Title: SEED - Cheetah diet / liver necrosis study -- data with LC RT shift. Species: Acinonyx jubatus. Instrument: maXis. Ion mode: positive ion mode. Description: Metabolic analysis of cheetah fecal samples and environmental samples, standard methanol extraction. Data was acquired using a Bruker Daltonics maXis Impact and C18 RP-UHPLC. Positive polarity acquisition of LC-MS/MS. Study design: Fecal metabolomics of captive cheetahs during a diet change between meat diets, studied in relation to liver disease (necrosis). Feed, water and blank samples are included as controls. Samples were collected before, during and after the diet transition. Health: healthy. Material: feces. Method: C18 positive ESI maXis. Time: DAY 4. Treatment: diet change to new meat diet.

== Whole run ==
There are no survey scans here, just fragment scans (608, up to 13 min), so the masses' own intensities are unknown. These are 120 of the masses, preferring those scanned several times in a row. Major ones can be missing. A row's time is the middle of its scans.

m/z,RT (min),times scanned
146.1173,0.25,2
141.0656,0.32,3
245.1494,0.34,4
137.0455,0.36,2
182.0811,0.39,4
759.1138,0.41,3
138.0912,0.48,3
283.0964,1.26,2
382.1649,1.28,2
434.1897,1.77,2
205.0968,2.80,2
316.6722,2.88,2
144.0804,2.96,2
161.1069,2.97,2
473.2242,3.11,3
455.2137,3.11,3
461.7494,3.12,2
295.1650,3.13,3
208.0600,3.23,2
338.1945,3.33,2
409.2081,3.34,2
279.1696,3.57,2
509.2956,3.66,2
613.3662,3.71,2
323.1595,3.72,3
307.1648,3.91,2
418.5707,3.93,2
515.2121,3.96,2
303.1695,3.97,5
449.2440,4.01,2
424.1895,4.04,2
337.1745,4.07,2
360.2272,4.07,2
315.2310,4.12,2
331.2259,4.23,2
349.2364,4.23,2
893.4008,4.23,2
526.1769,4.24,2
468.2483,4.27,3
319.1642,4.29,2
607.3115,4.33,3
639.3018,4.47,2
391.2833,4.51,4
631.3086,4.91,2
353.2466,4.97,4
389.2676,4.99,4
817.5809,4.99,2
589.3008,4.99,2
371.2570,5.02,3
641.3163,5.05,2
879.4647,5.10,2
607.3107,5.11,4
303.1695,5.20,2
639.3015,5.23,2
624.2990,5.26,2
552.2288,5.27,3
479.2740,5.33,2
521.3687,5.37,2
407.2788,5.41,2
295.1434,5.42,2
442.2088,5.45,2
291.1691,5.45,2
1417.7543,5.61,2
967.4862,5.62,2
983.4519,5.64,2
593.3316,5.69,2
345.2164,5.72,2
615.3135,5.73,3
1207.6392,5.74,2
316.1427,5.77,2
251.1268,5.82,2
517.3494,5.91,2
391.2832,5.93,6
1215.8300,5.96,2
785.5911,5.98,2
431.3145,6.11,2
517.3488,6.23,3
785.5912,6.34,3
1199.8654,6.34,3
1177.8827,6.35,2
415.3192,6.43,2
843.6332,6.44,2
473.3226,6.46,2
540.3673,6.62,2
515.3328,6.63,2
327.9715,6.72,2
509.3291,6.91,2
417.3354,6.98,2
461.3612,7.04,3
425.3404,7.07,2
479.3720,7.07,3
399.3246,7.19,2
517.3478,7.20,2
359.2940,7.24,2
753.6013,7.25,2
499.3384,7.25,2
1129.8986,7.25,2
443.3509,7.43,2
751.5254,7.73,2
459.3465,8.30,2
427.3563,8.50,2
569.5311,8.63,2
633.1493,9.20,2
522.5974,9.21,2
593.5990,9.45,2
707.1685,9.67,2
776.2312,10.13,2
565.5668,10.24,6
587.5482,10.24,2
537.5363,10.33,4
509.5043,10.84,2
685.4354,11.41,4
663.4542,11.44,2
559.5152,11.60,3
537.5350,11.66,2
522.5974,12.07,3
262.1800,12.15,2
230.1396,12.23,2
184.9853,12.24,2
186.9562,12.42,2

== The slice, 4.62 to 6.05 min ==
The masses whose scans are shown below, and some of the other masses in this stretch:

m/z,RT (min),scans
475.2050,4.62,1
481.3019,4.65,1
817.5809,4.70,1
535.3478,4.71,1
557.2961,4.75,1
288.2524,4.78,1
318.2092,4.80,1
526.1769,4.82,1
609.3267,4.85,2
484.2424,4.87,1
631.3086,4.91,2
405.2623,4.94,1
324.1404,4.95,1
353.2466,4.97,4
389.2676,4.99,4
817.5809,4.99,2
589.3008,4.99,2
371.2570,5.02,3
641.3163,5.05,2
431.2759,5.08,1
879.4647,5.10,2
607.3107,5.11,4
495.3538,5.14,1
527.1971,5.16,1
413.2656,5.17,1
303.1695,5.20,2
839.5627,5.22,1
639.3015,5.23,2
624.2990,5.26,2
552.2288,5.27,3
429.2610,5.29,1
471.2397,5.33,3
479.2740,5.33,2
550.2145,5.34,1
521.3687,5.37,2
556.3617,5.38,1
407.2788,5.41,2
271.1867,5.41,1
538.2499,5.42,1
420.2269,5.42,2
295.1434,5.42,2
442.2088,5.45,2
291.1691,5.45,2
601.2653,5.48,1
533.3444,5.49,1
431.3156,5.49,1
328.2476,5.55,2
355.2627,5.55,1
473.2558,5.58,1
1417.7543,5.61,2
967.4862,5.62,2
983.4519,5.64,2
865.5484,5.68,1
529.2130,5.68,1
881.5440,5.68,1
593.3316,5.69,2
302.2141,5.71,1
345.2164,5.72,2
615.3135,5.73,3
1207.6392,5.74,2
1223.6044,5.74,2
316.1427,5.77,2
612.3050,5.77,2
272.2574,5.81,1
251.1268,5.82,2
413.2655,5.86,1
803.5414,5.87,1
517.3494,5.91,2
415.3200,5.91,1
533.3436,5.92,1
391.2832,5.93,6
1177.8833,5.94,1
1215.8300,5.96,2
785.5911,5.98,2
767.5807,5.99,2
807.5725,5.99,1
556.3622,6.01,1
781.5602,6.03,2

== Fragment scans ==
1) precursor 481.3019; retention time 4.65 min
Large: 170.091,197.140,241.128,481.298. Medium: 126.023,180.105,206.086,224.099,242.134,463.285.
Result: Ion formula C24H41N4O6+; adduct and structure open. This scan alone may not settle the call.

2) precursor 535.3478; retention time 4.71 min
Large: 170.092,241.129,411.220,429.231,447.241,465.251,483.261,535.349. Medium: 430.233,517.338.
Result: Tentative composition C28H47N4O6+. Much of the strong signal is not assigned to this ion.

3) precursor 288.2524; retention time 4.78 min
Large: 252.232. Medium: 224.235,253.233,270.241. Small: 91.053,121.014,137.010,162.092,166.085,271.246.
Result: Likely formula C16H33NO3 ([M+H]+, ion C16H34NO3+). This scan alone may not settle the call.
Annotated peaks: 270.241 C16H32NO2+ (H2O lost) | 252.232 C16H30NO+ (2 H2O lost) | 91.053 C7H7+

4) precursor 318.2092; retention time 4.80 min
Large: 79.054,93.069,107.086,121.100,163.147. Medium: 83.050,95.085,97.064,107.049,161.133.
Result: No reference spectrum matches. Candidate ion formulas, none certain: C16H32NO3S+ 0.73. The first would be C16H31NO3S as [M+H]+. Assuming C16H32NO3S+: fragments: 163.147 C12H19+, 161.133 C12H17+, 121.100 C9H13+, 107.086 C8H11+, 107.049 C7H7O+, 97.064 C6H9O+, 95.085 C7H11+, 93.069 C7H9+, 79.054 C6H7+.

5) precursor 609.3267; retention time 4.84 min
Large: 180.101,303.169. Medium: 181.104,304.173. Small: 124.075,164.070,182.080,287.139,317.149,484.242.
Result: Likely formula C33H44N4O7 ([M+H]+, ion C33H45N4O7+).
Annotated peaks: 484.242 C26H34N3O6+ | 303.169 C17H23N2O3+ | 180.101 C10H14NO2+ | 124.075 C7H10NO+

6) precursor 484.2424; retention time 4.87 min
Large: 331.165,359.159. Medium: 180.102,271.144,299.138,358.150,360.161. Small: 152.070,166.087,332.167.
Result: Ion formula C26H34N3O6+; adduct and structure open. This scan alone may not settle the call.
Annotated peaks: 359.159 C19H23N2O5+ | 358.150 C19H22N2O5+• | 331.165 C18H23N2O4+ | 299.138 C17H19N2O3+ | 271.144 C16H19N2O2+ | 180.102 C10H14NO2+ | 152.070 C8H10NO2+

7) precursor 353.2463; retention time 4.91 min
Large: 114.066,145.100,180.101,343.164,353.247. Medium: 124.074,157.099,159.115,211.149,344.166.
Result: Ion formula C24H33O2+; adduct and structure open. This scan alone may not settle the call. Much of the strong signal is not assigned to this ion.

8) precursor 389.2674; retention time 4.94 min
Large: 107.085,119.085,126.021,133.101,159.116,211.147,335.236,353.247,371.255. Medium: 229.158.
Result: Likely formula C24H40O6 ([M+H-2H2O]+, ion C24H37O4+).
Annotated peaks: 353.247 C24H33O2+ (2 H2O lost) | 335.236 C24H31O+ (3 H2O lost) | 229.158 C16H21O+ | 211.147 C16H19+ | 159.116 C12H15+ | 133.101 C10H13+ | 119.085 C9H11+ | 107.085 C8H11+
Structure candidates, most likely first: 3-Dehydrocholic acid, CC(CCC(=O)O)C1CCC2C3C(O)CC4CC(=O)CCC4(C)C3CC(O)C12C as [M+H-H2O]+: 0.13 | 2b-Hydroxycholate, CC(CCC(=O)O)C1CCC2C3C(O)CC4CC(O)C(O)CC4(C)C3CC(O)C12C as [M+H-2H2O]+: 0.06 | CC(CCC(=O)O)C1CCC2C3CCC4CC(O)CC(=O)C4(C)C3CC(O)C12C as [M+H-H2O]+: 0.05 | 3,12-Diketocholanic acid, CC(CCC(=O)O)C1CCC2C3CCC4CC(=O)CCC4(C)C3CC(=O)C12C as [M+H]+: 0.04 | other: 0.72

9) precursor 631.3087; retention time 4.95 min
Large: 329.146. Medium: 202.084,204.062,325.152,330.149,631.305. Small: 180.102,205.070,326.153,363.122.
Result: Comes out with scan 5, and the two masses fit one molecule, C33H44N4O7, as [M+H]+ there and [M+Na]+ here. The ion is then C33H44N4NaO7+.
Annotated peaks: 631.305 C33H44N4NaO7+ precursor | 363.122 C22H19O5+ | 329.146 C16H22N2NaO4+ | 204.062 C9H11NNaO3+ | 202.084 C10H13NNaO2+
Structure candidates for C33H44N4O7 [M+Na]+, most likely first: CCC1=C(C)C(Cc2[nH]c(Cc3[nH]c(CC4NC(=O)C(C)=C4CCO)c(C)c3CCC(=O)O)c(CCC(=O)O)c2C)NC1=O: 0.25 | other: 0.75

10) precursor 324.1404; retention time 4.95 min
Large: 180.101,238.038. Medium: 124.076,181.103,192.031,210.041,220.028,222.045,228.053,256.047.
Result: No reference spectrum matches. Formula: undetermined. Fragments with one fitting formula: 124.076 C7H10NO+.

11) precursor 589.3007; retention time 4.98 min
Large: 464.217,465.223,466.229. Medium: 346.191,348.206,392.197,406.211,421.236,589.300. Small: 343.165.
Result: Likely formula C33H40N4O6 ([M+H]+, ion C33H41N4O6+).
Annotated peaks: 589.300 C33H41N4O6+ precursor | 465.223 C26H31N3O5+• | 464.217 C26H30N3O5+ | 406.211 C24H28N3O3+ | 348.206 C22H26N3O+ | 346.191 C22H24N3O+ | 343.165 C19H23N2O4+
Structure candidates for C33H40N4O6 [M+H]+, most likely first: CC=C1C(=CC2=NC(=Cc3[nH]c(CC4NC(=O)C(CC)=C4C)c(C)c3CCC(=O)O)C(CCC(=O)O)=C2C)NC(=O)C1C (in silico): 0.13 | other: 0.87

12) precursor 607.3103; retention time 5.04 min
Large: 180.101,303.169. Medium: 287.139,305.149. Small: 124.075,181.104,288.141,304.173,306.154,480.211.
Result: Likely formula C33H42N4O7 ([M+H]+, ion C33H43N4O7+). Likely class: Tetrapyrroles and derivatives.
Annotated peaks: 305.149 C16H21N2O4+ | 303.169 C17H23N2O3+ | 287.139 C16H19N2O3+ | 180.101 C10H14NO2+ | 124.075 C7H10NO+

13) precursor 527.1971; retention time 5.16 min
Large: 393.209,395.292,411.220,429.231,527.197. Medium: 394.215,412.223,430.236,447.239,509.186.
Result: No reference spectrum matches. Formula: undetermined. Neutral losses: H2O to 509.186, SO3 to 447.239.

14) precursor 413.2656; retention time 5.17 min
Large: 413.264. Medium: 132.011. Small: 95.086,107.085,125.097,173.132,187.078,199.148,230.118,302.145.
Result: Tentative composition C24H38NaO4+.

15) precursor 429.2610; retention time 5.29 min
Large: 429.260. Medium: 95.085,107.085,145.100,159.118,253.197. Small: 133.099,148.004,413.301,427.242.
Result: Ion formula C24H38NaO5+; adduct and structure open. This scan alone may not settle the call.
Annotated peaks: 429.260 C24H38NaO5+ precursor | 145.100 C11H13+ | 107.085 C8H11+ | 95.085 C7H11+

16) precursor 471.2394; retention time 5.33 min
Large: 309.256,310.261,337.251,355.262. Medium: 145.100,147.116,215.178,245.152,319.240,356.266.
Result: Likely formula C24H38O7S ([M+H]+, ion C24H39O7S+).
Annotated peaks: 309.256 C23H33+ | 245.152 C16H21O2+ | 215.178 C16H23+ | 147.116 C11H15+ | 145.100 C11H13+
Structure candidates for C24H38O7S [M+H]+, most likely first: CC(CCC(=O)O)C1CCC2C3CCC4CC(OS(=O)(=O)O)CCC4(C)C3CC(=O)C12C (in silico): 0.13 | other: 0.87

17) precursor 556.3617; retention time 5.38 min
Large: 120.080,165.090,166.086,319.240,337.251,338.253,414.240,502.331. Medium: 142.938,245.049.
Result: [M+H]+ of C33H49NO6; probably Phe-CA, CC(CCC(=O)NC(Cc1ccccc1)C(=O)O)C1CCC2C3C(O)CC4CC(O)CCC4(C)C3CC(O)C12C or a near isomer. Likely class: Steroids and steroid derivatives.
Annotated peaks: 502.331 C33H44NO3+ (3 H2O lost) | 414.240 C25H34O5+• | 338.253 C16H36NO6+ | 337.251 C24H33O+ | 319.240 C24H31+ | 166.086 C9H12NO2+ | 165.090 C10H13O2+ | 120.080 C8H10N+
Structure candidates for C33H49NO6 [M+H]+, most likely first: Phe-CA, CC(CCC(=O)NC(Cc1ccccc1)C(=O)O)C1CCC2C3C(O)CC4CC(O)CCC4(C)C3CC(O)C12C: 0.40 | other: 0.60

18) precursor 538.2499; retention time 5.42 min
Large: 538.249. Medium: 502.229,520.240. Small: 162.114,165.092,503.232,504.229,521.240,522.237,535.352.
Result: Tentative composition C30H34F2N3O4+. This scan alone may not settle the call.
Annotated peaks: 538.249 C30H34F2N3O4+ precursor | 520.240 C30H32F2N3O3+ (H2O lost) | 504.229 C29H31FN3O4+ (CH3F lost) | 502.229 C30H30F2N3O2+ (2 H2O lost) | 165.092 C7H14FO3+
Structure candidates for C30H33F2N3O4 [M+H]+, most likely first: CC(C)(O)c1ccc(CN2CCC(c3ccc4ncc(C5CCC(=O)NC5=O)cc4c3F)C(C)(O)C2)cc1F: 0.14 | Cc1cccc(C(F)F)c1Oc1ccc(C(C)(C)O)cc1-c1cn(C)c(=O)c2[nH]c(C(=O)NC(C)(C)C)cc12: 0.04 | other: 0.82

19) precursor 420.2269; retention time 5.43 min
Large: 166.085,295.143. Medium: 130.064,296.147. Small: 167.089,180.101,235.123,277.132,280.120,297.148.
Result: Tentative composition C25H30N3O3+.
Annotated peaks: 295.143 C18H19N2O2+ | 180.101 C10H14NO2+ | 166.085 C9H12NO2+ | 130.064 C9H8N+

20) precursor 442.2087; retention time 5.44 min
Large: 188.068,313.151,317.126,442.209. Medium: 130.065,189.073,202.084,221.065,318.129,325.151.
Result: Likely formula C25H29N3O3 ([M+Na]+, ion C25H29N3NaO3+).
Annotated peaks: 442.209 C25H29N3NaO3+ precursor | 325.151 C17H22N2NaO3+ | 317.126 C20H17N2O2+ | 313.151 C16H22N2NaO3+ | 202.084 C10H13NNaO2+ | 188.068 C9H11NNaO2+ | 130.065 C9H8N+

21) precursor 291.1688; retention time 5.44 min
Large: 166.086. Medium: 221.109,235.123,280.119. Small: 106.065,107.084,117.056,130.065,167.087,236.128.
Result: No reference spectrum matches. Candidate ion formulas, none certain: C16H23N2O3+ 0.13. Fragments with one fitting formula: 130.065 C9H8N+, 106.065 C7H8N+.

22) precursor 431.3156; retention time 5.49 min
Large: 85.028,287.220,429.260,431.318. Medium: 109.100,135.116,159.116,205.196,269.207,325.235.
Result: Ion formula C27H43O4+; adduct and structure open. This scan alone may not settle the call.
Annotated peaks: 431.318 C27H43O4+ precursor | 325.235 C19H33O4+ | 287.220 C16H31O4+ | 159.116 C12H15+ | 135.116 C10H15+ | 85.028 C4H5O2+

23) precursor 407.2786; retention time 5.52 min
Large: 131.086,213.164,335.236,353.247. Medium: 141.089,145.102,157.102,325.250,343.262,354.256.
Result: Likely formula C24H38O5 ([M+H]+, ion C24H39O5+). Likely class: Steroids and steroid derivatives.
Annotated peaks: 353.247 C24H33O2+ (3 H2O lost) | 343.262 C23H35O2+ (CH2O2 + H2O lost) | 335.236 C24H31O+ | 325.250 C23H33O+ | 213.164 C16H21+ | 131.086 C10H11+
Structure candidates for C24H38O5 [M+H]+, most likely first: CC(CCC(=O)O)C1CCC2C3C(=CC(O)C12C)C1(C)CCC(O)CC1CC3O: 0.10 | 3alpha,12beta-Dihydroxy-11-oxo-5beta-cholan-24-oic Acid, CC(CCC(=O)O)C1CCC2C3CCC4CC(O)CCC4(C)C3C(=O)C(O)C12C: 0.06 | CC(CCC(=O)O)C1CCC2C3C(O)CC4CC(O)CCC4(C)C3C(=O)CC12C: 0.03 | other: 0.81

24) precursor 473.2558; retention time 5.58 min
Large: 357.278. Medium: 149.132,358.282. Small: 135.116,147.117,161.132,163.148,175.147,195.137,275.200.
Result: Ion formula C24H41O7S+; adduct and structure open. Much of the strong signal is not assigned to this ion.

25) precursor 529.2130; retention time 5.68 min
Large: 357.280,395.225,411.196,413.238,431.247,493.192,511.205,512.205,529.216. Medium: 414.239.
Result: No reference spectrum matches. Candidate ion formulas, none certain: C23H37N4O6S2+ 0.09. Neutral losses: 2 H2O to 493.192.

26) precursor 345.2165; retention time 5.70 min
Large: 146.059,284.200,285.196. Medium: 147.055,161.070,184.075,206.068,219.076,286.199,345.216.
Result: Likely formula C20H28N2O3 ([M+H]+, ion C20H29N2O3+).
Annotated peaks: 345.216 C20H29N2O3+ precursor | 285.196 C18H25N2O+ (C2H4O2 lost) | 284.200 C19H26NO+ (CH3NO2 lost) | 219.076 C11H11N2O3+ | 206.068 C10H10N2O3+• | 184.075 C12H10NO+ | 161.070 C9H9N2O+ | 147.055 C8H7N2O+ | 146.059 C9H8NO+

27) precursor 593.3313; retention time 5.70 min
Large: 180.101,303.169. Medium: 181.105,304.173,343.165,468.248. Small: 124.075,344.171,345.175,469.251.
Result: Tentatively Urobilinogen, CCC1=C(C)C(Cc2[nH]c(Cc3[nH]c(CC4NC(=O)C(C)=C4CC)c(C)c3CCC(=O)O)c(CCC(=O)O)c2C)NC1=O (C33H44N4O6, [M+H]+). Likely class: Tetrapyrroles and derivatives.
Annotated peaks: 468.248 C26H34N3O5+ | 343.165 C19H23N2O4+ | 303.169 C17H23N2O3+ | 180.101 C10H14NO2+ | 124.075 C7H10NO+
Structure candidates for C33H44N4O6 [M+H]+, most likely first: Urobilinogen, CCC1=C(C)C(Cc2[nH]c(Cc3[nH]c(CC4NC(=O)C(C)=C4CC)c(C)c3CCC(=O)O)c(CCC(=O)O)c2C)NC1=O: 0.65 | CCC1=C(C)C(Cc2[nH]c(Cc3[nH]c(CC4NC(=O)C(CC)=C4C)c(C)c3CCC(=O)O)c(CCC(=O)O)c2C)NC1=O: 0.06 | other: 0.29

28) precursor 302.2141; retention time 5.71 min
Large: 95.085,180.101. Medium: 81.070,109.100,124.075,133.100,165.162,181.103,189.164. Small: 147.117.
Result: Tentative composition C16H32NO2S+. This scan alone may not settle the call.
Annotated peaks: 189.164 C14H21+ | 165.162 C12H21+ | 147.117 C11H15+ | 133.100 C10H13+ | 124.075 C7H10NO+ | 109.100 C8H13+ | 95.085 C7H11+ | 81.070 C6H9+

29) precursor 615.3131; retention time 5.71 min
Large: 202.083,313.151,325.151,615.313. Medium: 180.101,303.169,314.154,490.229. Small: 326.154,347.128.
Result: Appears at about the same time as scan 27, and together they fit one molecule, C33H44N4O6, as [M+H]+ there and [M+Na]+ here. Tentatively Urobilinogen, CCC1=C(C)C(Cc2[nH]c(Cc3[nH]c(CC4NC(=O)C(C)=C4CC)c(C)c3CCC(=O)O)c(CCC(=O)O)c2C)NC1=O (C33H44N4O6, [M+Na]+).
Annotated peaks: 615.313 C33H44N4NaO6+ precursor | 490.229 C26H33N3NaO5+ | 347.128 C22H19O4+ | 325.151 C17H22N2NaO3+ | 313.151 C16H22N2NaO3+ | 303.169 C17H23N2O3+ | 202.083 C10H13NNaO2+ | 180.101 C10H14NO2+
Structure candidates for C33H44N4O6 [M+Na]+, most likely first: Urobilinogen, CCC1=C(C)C(Cc2[nH]c(Cc3[nH]c(CC4NC(=O)C(C)=C4CC)c(C)c3CCC(=O)O)c(CCC(=O)O)c2C)NC1=O: 0.54 | CCC1=C(C)C(Cc2[nH]c(Cc3[nH]c(CC4NC(=O)C(CC)=C4C)c(C)c3CCC(=O)O)c(CCC(=O)O)c2C)NC1=O: 0.16 | other: 0.30

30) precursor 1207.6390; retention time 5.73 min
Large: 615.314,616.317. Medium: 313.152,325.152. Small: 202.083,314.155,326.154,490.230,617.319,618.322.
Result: Elutes with scan 27, and together they fit one molecule, C33H44N4O6, as [M+H]+ there and [2M+Na]+ here. The ion is then C66H88N8NaO12+.

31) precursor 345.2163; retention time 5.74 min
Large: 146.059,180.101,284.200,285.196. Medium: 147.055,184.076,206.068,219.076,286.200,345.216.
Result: Likely formula C20H28N2O3 ([M+H]+, ion C20H29N2O3+). This scan alone may not settle the call.
Annotated peaks: 345.216 C20H29N2O3+ precursor | 285.196 C18H25N2O+ (C2H4O2 lost) | 284.200 C19H26NO+ (CH3NO2 lost) | 219.076 C11H11N2O3+ | 206.068 C10H10N2O3+• | 184.076 C12H10NO+ | 180.101 C10H14NO2+ | 147.055 C8H7N2O+ | 146.059 C9H8NO+

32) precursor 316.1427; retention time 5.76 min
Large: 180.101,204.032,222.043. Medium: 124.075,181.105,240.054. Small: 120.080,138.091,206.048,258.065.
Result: Likely calcium adduct ion: CaC13H26NO5+.

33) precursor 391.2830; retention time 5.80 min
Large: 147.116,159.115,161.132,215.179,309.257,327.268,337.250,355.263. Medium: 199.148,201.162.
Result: Neutral formula C24H38O4 ([M+H]+); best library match 12-Ketolithocholic acid, SMILES CC(CCC(=O)O)C1CCC2C3CCC4CC(O)CCC4(C)C3CC(=O)C12C.
Annotated peaks: 355.263 C24H35O2+ (2 H2O lost) | 337.250 C24H33O+ (3 H2O lost) | 327.268 C23H35O+ (CH2O2 + H2O lost) | 309.257 C23H33+ | 215.179 C16H23+ | 199.148 C15H19+ | 161.132 C12H17+ | 159.115 C12H15+ | 147.116 C11H15+

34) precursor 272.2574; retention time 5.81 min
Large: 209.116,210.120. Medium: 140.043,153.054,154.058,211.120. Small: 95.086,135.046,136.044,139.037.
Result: Tentative composition C16H34NO2+. This scan alone may not settle the call. Much of the strong signal is not assigned to this ion.

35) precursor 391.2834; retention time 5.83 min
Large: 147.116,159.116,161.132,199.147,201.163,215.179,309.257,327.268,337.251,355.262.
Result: C24H38O4, seen as [M+H]+. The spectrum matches 12-Ketolithocholic acid, CC(CCC(=O)O)C1CCC2C3CCC4CC(O)CCC4(C)C3CC(=O)C12C (MSI level 2).
Annotated peaks: 355.262 C24H35O2+ (2 H2O lost) | 337.251 C24H33O+ (3 H2O lost) | 327.268 C23H35O+ (CH2O2 + H2O lost) | 309.257 C23H33+ | 215.179 C16H23+ | 201.163 C15H21+ | 199.147 C15H19+ | 161.132 C12H17+ | 159.116 C12H15+ | 147.116 C11H15+

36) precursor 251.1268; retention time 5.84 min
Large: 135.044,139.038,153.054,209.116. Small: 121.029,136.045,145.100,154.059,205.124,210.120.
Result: Likely formula C14H18O4 ([M+H]+, ion C14H19O4+).
Annotated peaks: 209.116 C12H17O3+ (C2H2O lost) | 153.054 C8H9O3+ (C6H10O lost) | 139.038 C7H7O3+ | 135.044 C8H7O2+ | 121.029 C7H5O2+

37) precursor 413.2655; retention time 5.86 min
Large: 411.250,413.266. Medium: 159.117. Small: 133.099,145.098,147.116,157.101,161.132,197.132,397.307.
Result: Appears at about the same time as scan 33, and together they fit one molecule, C24H38O4, as [M+H]+ there and [M+Na]+ here. So this ion is probably C24H38NaO4+.
Annotated peaks: 413.266 C24H38NaO4+ precursor | 197.132 C15H17+ | 161.132 C12H17+ | 159.117 C12H15+ | 157.101 C12H13+ | 147.116 C11H15+

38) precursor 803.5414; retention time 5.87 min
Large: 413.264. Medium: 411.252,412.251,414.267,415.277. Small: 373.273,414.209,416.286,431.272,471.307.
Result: Appears at about the same time as scan 33, and the two masses fit one molecule, C24H38O4, as [M+H]+ there and [2M+Na]+ here. That would make the ion C48H76NaO8+.
Annotated peaks: 413.264 C24H38NaO4+ | 411.252 C26H35O4+

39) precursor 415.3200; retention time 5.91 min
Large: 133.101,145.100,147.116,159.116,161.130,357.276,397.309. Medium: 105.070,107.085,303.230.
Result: [M+H-2H2O]+ of C27H46O5; a weak lead is CC(CCC(=O)OCCCO)C1CCC2C3CCC4CC(O)CCC4(C)C3CC(O)C12C or something close to it. Likely class: Steroids and steroid derivatives.
Annotated peaks: 397.309 C27H41O2+ (H2O lost) | 357.276 C24H37O2+ (C3H6O lost) | 303.230 C20H31O2+ | 159.116 C12H15+ | 147.116 C11H15+ | 145.100 C11H13+ | 133.101 C10H13+ | 107.085 C8H11+ | 105.070 C8H9+
Structure candidates, most likely first: CC(CCC(=O)OCCCO)C1CCC2C3CCC4CC(O)CCC4(C)C3CC(O)C12C as [M+H-2H2O]+: 0.30 | CC(CCC(=O)OCCCO)C1CCC2C3C(O)CC4CC(O)CCC4(C)C3CCC12C as [M+H-2H2O]+: 0.14 | C=CCOC(=O)CCC(C)C1CCC2C3CCC4CC(O)CCC4(C)C3CC(O)C12C as [M+H-H2O]+: 0.07 | COCCOC(=O)CCC(C)C1CCC2C3CCC4CC(O)CCC4(C)C3CC(O)C12C as [M+H-2H2O]+: 0.03 | other: 0.46

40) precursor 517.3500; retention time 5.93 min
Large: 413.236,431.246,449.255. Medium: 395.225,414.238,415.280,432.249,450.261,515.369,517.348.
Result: Tentative composition C29H50NaO6+. Much of the strong signal is not assigned to this ion.

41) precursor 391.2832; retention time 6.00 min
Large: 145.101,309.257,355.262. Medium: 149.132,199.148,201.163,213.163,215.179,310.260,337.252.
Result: Putatively 12-Ketolithocholic acid (C24H38O4, [M+H]+): CC(CCC(=O)O)C1CCC2C3CCC4CC(O)CCC4(C)C3CC(=O)C12C Regioisomers cannot be ruled out by MS2.
Annotated peaks: 355.262 C24H35O2+ (2 H2O lost) | 337.252 C24H33O+ (3 H2O lost) | 309.257 C23H33+ | 215.179 C16H23+ | 213.163 C16H21+ | 201.163 C15H21+ | 199.148 C15H19+ | 149.132 C11H17+ | 145.101 C11H13+

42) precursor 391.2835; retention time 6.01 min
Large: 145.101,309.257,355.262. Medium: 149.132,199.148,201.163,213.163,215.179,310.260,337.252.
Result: Neutral formula C24H38O4 ([M+H]+); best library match 12-Ketolithocholic acid, SMILES C(CC(C)C1CCC2C3CCC4CC(O)CCC4(C)C3CC(=O)C12C)C(=O)O.
Annotated peaks: 355.262 C24H35O2+ (2 H2O lost) | 337.252 C24H33O+ (3 H2O lost) | 309.257 C23H33+ | 215.179 C16H23+ | 213.163 C16H21+ | 201.163 C15H21+ | 199.148 C15H19+ | 149.132 C11H17+ | 145.101 C11H13+

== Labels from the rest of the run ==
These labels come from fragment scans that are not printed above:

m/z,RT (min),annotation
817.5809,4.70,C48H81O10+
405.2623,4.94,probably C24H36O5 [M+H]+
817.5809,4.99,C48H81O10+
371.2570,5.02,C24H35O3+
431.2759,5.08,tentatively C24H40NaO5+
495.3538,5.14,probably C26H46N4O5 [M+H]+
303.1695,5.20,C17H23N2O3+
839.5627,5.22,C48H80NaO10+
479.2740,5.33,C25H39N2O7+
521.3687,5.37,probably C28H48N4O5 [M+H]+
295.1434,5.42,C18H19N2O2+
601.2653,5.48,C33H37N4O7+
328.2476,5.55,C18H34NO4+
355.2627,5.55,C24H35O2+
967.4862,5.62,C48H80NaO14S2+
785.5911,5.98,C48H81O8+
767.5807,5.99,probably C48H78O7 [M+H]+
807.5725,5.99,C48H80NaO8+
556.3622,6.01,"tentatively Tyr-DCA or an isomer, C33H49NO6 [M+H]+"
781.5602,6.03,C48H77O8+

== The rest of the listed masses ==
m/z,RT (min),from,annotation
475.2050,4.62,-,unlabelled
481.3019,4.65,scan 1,probably C24H41N4O6+
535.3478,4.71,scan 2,tentatively C28H47N4O6+ (the spectrum may be mixed)
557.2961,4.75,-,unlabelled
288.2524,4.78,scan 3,probably C16H33NO3 [M+H]+
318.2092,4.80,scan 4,unlabelled
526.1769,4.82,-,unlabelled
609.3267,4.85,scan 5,probably C33H44N4O7 [M+H]+
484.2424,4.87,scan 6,probably C26H34N3O6+
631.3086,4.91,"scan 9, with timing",probably [M+Na]+ of the molecule that gives 609.3267 (C33H44N4O7)
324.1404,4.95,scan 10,unlabelled
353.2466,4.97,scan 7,probably C24H33O2+ (the spectrum may be mixed)
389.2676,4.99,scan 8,probably C24H40O6 [M+H-2H2O]+
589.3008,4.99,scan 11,probably C33H40N4O6 [M+H]+
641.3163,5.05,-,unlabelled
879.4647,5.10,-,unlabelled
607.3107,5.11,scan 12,probably C33H42N4O7 [M+H]+
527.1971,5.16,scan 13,unlabelled
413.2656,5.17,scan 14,tentatively C24H38NaO4+
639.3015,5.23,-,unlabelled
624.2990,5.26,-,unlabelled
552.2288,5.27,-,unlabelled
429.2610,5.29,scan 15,probably C24H38NaO5+
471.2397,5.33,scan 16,probably C24H38O7S [M+H]+
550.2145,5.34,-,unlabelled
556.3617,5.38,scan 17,"likely Phe-CA or an isomer, C33H49NO6 [M+H]+"
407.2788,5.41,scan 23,probably C24H38O5 [M+H]+
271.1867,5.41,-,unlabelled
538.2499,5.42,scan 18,tentatively C30H34F2N3O4+
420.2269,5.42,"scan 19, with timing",probably [M+H]+ of the molecule that gives 442.2088 (C25H29N3O3)
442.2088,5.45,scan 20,probably C25H29N3O3 [M+Na]+
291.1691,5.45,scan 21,unlabelled
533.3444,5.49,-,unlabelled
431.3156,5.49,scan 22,probably C27H43O4+
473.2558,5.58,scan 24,probably C24H41O7S+ (the spectrum may be mixed)
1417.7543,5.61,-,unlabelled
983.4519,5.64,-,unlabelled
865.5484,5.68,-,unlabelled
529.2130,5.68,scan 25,unlabelled
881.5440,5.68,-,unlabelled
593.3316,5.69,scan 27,"tentatively Urobilinogen, C33H44N4O6 [M+H]+"
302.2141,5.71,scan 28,tentatively C16H32NO2S+
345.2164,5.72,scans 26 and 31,probably C20H28N2O3 [M+H]+
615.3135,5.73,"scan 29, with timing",probably [M+Na]+ of the molecule that gives 593.3316 (tentatively Urobilinogen)
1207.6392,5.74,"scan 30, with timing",probably [2M+Na]+ of the molecule that gives 593.3316 (tentatively Urobilinogen)
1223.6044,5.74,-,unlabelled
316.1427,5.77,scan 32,probably a calcium adduct ion
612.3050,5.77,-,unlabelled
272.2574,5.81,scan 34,tentatively C16H34NO2+ (the spectrum may be mixed)
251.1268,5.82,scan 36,probably C14H18O4 [M+H]+
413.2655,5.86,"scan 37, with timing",probably [M+Na]+ of the molecule that gives 391.2832 (putatively 12-Ketolithocholic acid)
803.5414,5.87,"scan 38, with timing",probably [2M+Na]+ of the molecule that gives 391.2832 (putatively 12-Ketolithocholic acid)
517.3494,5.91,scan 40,tentatively C29H50NaO6+ (the spectrum may be mixed)
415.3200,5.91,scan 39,"tentatively CC(CCC(=O)OCCCO)C1CCC2C3CCC4CC(O)CCC4(C)C3CC(O)C12C or an isomer, C27H46O5 [M+H-2H2O]+"
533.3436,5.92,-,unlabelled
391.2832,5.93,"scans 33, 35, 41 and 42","putatively 12-Ketolithocholic acid, C24H38O4 [M+H]+"
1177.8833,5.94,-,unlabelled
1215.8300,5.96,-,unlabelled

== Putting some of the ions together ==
- At 4.85 min, 2 masses probably come from one molecule, C33H44N4O7: 609.3267 [M+H]+ and 631.3086 [M+Na]+.
- At 5.45 min, 2 masses probably come from one molecule, C25H29N3O3: 442.2088 [M+Na]+ and 420.2269 [M+H]+.
- At 5.69 min, 3 masses probably come from one molecule, tentatively Urobilinogen (C33H44N4O6): 593.3316 [M+H]+, 615.3135 [M+Na]+ and 1207.6392 [2M+Na]+.
- At 5.93 min, 3 masses probably come from one molecule, putatively 12-Ketolithocholic acid (C24H38O4): 391.2832 [M+H]+, 413.2655 [M+Na]+ and 803.5414 [2M+Na]+.